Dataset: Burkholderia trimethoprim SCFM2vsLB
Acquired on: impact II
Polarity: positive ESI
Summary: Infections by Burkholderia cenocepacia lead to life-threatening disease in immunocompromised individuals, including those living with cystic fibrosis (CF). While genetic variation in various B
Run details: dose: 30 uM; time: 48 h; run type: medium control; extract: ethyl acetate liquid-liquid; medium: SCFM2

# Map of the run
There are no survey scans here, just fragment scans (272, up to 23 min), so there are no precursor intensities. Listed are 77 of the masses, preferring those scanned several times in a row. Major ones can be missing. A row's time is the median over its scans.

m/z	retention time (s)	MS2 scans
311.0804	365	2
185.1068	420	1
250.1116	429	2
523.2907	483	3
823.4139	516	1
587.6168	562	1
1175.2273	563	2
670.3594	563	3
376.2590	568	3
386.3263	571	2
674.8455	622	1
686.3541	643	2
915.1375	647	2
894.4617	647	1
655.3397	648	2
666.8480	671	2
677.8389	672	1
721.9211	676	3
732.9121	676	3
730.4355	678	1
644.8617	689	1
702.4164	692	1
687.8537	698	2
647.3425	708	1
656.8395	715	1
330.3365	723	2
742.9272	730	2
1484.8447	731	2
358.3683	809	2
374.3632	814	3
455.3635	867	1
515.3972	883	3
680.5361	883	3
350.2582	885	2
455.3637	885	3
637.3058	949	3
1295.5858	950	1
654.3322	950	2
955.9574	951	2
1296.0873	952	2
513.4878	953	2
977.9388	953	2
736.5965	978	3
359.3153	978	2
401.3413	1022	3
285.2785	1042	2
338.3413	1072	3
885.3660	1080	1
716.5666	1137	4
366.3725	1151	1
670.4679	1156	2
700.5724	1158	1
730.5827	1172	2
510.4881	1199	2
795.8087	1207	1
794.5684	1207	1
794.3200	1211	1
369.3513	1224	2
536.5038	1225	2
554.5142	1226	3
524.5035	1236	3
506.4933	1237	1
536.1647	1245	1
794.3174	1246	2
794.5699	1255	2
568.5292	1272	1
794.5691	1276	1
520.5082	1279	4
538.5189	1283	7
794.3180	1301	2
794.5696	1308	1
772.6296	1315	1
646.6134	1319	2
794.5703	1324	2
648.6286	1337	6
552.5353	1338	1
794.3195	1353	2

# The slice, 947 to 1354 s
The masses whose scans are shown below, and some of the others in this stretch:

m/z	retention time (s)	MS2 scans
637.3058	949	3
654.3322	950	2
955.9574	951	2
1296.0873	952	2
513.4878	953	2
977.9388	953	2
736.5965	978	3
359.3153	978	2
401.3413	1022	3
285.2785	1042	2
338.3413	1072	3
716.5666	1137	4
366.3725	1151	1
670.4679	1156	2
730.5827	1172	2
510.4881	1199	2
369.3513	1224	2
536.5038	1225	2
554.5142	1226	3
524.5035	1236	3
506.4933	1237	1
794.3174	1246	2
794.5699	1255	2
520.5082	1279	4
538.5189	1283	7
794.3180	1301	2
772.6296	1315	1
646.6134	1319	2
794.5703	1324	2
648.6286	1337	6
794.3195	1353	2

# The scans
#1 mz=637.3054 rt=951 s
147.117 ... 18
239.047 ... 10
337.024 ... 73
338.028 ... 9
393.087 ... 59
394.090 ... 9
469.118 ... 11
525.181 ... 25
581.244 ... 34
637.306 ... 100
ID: Tentative composition C33H51O8P2+. A better scan would help confirm this.
Peak formulas, by exact mass:
  147.117 C11H15+
  393.087 C15H23O8P2+
  469.118 C21H27O8P2+
  525.181 C25H35O8P2+
  581.244 C29H43O8P2+ (loss of C4H8)
  637.306 C33H51O8P2+ precursor

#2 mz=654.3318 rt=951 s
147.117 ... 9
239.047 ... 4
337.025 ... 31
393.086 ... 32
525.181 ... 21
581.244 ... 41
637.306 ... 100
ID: [M+NH4]+ of C33H50O8P2; best candidate, uncertain: CC(C)(C)c1ccc(OP2(=O)OCC3(CO2)COP(=O)(Oc2ccc(C(C)(C)C)cc2C(C)(C)C)OC3)c(C(C)(C)C)c1.
Candidates for C33H50O8P2 [M+NH4]+, with the chance of each:
  CC(C)(C)c1ccc(OP2(=O)OCC3(CO2)COP(=O)(Oc2ccc(C(C)(C)C)cc2C(C)(C)C)OC3)c(C(C)(C)C)c1, p=0.62
  none of these, p=0.38
Peak formulas, by exact mass:
  147.117 C11H15+
  393.086 C15H23O8P2+
  525.181 C25H35O8P2+
  581.244 C29H43O8P2+ (loss of C4H11N)
  637.306 C33H51O8P2+ (loss of NH3)

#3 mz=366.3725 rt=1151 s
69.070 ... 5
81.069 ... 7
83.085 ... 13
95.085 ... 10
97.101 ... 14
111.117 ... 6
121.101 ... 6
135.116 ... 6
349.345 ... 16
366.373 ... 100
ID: C24H48NO+; most likely C24H47NO as [M+H]+. No structure assigned.
Peak formulas, by exact mass:
  69.070 C5H9+
  81.069 C6H9+
  83.085 C6H11+
  95.085 C7H11+
  97.101 C7H13+
  111.117 C8H15+
  121.101 C9H13+
  135.116 C10H15+
  349.345 C24H45O+ (loss of NH3)
  366.373 C24H48NO+ precursor

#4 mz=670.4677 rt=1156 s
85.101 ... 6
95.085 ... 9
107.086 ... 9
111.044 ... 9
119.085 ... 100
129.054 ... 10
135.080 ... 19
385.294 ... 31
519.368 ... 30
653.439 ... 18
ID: Tentative composition C40H64NO7+.
Candidates for C40H60O7 [M+NH4]+, with the chance of each:
  CCCCCCCCCCCCCCCC(=O)OCC(O)C1OC(c2ccc(C)c(C)c2)OC2COC(c3ccc(C)c(C)c3)OC21 (in silico), p=0.11
  CCCCCCCCCCCCCCCC(=O)OC(CO)C1OC(c2ccc(C)c(C)c2)OC2COC(c3ccc(C)c(C)c3)OC21 (in silico), p=0.03
  none of these, p=0.86
Peak formulas, by exact mass:
  85.101 C6H13+
  95.085 C7H11+
  107.086 C8H11+
  111.044 C6H7O2+
  119.085 C9H11+
  129.054 C6H9O3+
  135.080 C9H11O+
  385.294 C22H41O5+
  519.368 C31H51O6+
  653.439 C40H61O7+ (loss of NH3)

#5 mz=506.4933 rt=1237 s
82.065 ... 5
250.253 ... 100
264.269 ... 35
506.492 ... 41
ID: Tentative composition C33H64NO2+.
Peak formulas, by exact mass:
  82.065 C5H8N+
  250.253 C17H32N+
  264.269 C18H34N+
  506.492 C33H64NO2+ precursor

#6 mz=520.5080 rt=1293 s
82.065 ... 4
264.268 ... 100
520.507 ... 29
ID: Ion formula C34H66NO2+; adduct and structure open. A better scan would help confirm this.
Peak formulas, by exact mass:
  264.268 C18H34N+
  520.507 C34H66NO2+ precursor

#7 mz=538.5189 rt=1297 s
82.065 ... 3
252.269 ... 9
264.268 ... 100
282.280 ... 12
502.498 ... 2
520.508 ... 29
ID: Fragments are those of a ceramide. Mass fits Cer 18:1;O2/16:0, C34H67NO3, as [M+H]+.
Peak formulas, by exact mass:
  252.269 C17H34N+
  264.268 C18H34N+
  282.280 C18H36NO+
  520.508 C34H66NO2+ (loss of H2O)

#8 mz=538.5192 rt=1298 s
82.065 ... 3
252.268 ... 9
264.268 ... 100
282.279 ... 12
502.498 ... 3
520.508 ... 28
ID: ceramide; Cer 18:1;O2/16:0; C34H67NO3; [M+H]+.
Peak formulas, by exact mass:
  252.268 C17H34N+
  264.268 C18H34N+
  282.279 C18H36NO+
  520.508 C34H66NO2+ (loss of H2O)

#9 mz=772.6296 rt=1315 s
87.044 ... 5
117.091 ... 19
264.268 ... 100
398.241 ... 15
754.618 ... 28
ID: Probably HexCer 38:1;O3, C44H85NO9, as [M+H]+.
Peak formulas, by exact mass:
  87.044 C4H7O2+
  117.091 C6H13O2+
  264.268 C18H34N+
  398.241 C17H36NO9+
  754.618 C44H84NO8+ (loss of H2O)

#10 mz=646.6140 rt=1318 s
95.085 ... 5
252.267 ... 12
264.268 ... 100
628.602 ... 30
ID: [M+H]+ of Cer 42:3;O2, C42H79NO3.
Peak formulas, by exact mass:
  95.085 C7H11+
  252.267 C17H34N+
  264.268 C18H34N+
  628.602 C42H78NO2+ (loss of H2O)

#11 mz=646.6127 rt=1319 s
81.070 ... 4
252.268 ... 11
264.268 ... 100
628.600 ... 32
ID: C42H80NO3+; most likely C42H79NO3 as [M+H]+. No structure assigned.
Peak formulas, by exact mass:
  252.268 C17H34N+
  264.268 C18H34N+
  628.600 C42H78NO2+ (loss of H2O)

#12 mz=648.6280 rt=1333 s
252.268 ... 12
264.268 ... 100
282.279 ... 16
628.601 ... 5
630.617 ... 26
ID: Lipid: Cer 18:1;O2/24:1 (C42H81NO3, [M+H]+).
Peak formulas, by exact mass:
  252.268 C17H34N+
  264.268 C18H34N+
  282.279 C18H36NO+
  630.617 C42H80NO2+ (loss of H2O)

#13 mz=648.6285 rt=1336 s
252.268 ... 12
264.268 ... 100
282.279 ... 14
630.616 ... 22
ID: Level 3: Cer 18:1;O2/24:1 | C42H81NO3 | [M+H]+.
Peak formulas, by exact mass:
  252.268 C17H34N+
  264.268 C18H34N+
  282.279 C18H36NO+
  630.616 C42H80NO2+ (loss of H2O)

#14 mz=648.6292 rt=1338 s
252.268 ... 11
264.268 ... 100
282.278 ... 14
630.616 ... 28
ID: Cer 18:1;O2/24:1, C42H81NO3, [M+H]+; ceramide by its class-specific fragments.
Peak formulas, by exact mass:
  252.268 C17H34N+
  264.268 C18H34N+
  282.278 C18H36NO+
  630.616 C42H80NO2+ (loss of H2O)

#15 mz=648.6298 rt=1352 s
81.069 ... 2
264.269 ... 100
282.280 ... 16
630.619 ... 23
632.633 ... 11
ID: The fragments point to ceramide: Cer 18:1;O2/24:1, C42H81NO3, [M+H]+. Double-bond positions are not determined.
Peak formulas, by exact mass:
  264.269 C18H34N+
  282.280 C18H36NO+
  630.619 C42H80NO2+ (loss of H2O)

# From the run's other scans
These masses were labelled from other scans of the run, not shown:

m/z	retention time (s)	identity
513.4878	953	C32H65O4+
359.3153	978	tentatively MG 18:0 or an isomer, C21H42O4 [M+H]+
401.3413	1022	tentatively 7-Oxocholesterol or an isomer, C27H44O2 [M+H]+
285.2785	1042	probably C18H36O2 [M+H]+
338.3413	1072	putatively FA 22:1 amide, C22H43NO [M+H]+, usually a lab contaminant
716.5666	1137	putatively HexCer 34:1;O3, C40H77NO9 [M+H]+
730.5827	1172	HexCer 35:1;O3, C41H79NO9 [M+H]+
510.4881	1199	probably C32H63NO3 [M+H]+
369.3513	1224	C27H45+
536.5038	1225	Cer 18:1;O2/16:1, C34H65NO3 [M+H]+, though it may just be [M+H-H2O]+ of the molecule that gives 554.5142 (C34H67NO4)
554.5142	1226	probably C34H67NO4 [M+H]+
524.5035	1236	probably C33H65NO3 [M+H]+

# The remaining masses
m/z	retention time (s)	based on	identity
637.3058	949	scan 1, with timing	probably [M+H]+ of the molecule that gives 654.3322 (C33H50O8P2), usually a lab contaminant
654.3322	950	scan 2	tentatively CC(C)(C)c1ccc(OP2(=O)OCC3(CO2)COP(=O)(Oc2ccc(C(C)(C)C)cc2C(C)(C)C)OC3)c(C(C)(C)C)c1, C33H50O8P2 [M+NH4]+, usually a lab contaminant
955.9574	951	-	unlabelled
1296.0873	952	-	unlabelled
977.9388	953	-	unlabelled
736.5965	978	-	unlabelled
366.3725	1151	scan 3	probably C24H47NO [M+H]+
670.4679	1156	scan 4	tentatively C40H64NO7+
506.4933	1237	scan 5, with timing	probably [M+H-H2O]+ of the molecule that gives 524.5035 (C33H65NO3)
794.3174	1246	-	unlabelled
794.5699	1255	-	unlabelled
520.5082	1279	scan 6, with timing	probably [M+H-H2O]+ of the molecule that gives 538.5189 (Cer 18:1;O2/16:0)
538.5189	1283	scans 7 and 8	Cer 18:1;O2/16:0, C34H67NO3 [M+H]+
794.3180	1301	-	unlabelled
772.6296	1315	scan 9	likely HexCer 38:1;O3, C44H85NO9 [M+H]+
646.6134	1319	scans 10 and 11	Cer 42:3;O2, C42H79NO3 [M+H]+
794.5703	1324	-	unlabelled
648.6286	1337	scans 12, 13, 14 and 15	Cer 18:1;O2/24:1, C42H81NO3 [M+H]+
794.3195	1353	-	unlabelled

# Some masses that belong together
- At 950 s, 2 masses probably come from one molecule, tentatively CC(C)(C)c1ccc(OP2(=O)OCC3(CO2)COP(=O)(Oc2ccc(C(C)(C)C)cc2C(C)(C)C)OC3)c(C(C)(C)C)c1 (C33H50O8P2), usually a lab contaminant: 654.3322 [M+NH4]+ and 637.3058 [M+H]+.
- At 1236 s, 2 masses probably come from one molecule, C33H65NO3: 524.5035 [M+H]+ and 506.4933 [M+H-H2O]+.
- At 1283 s, 2 masses probably come from one molecule, Cer 18:1;O2/16:0 (C34H67NO3): 538.5189 [M+H]+ and 520.5082 [M+H-H2O]+.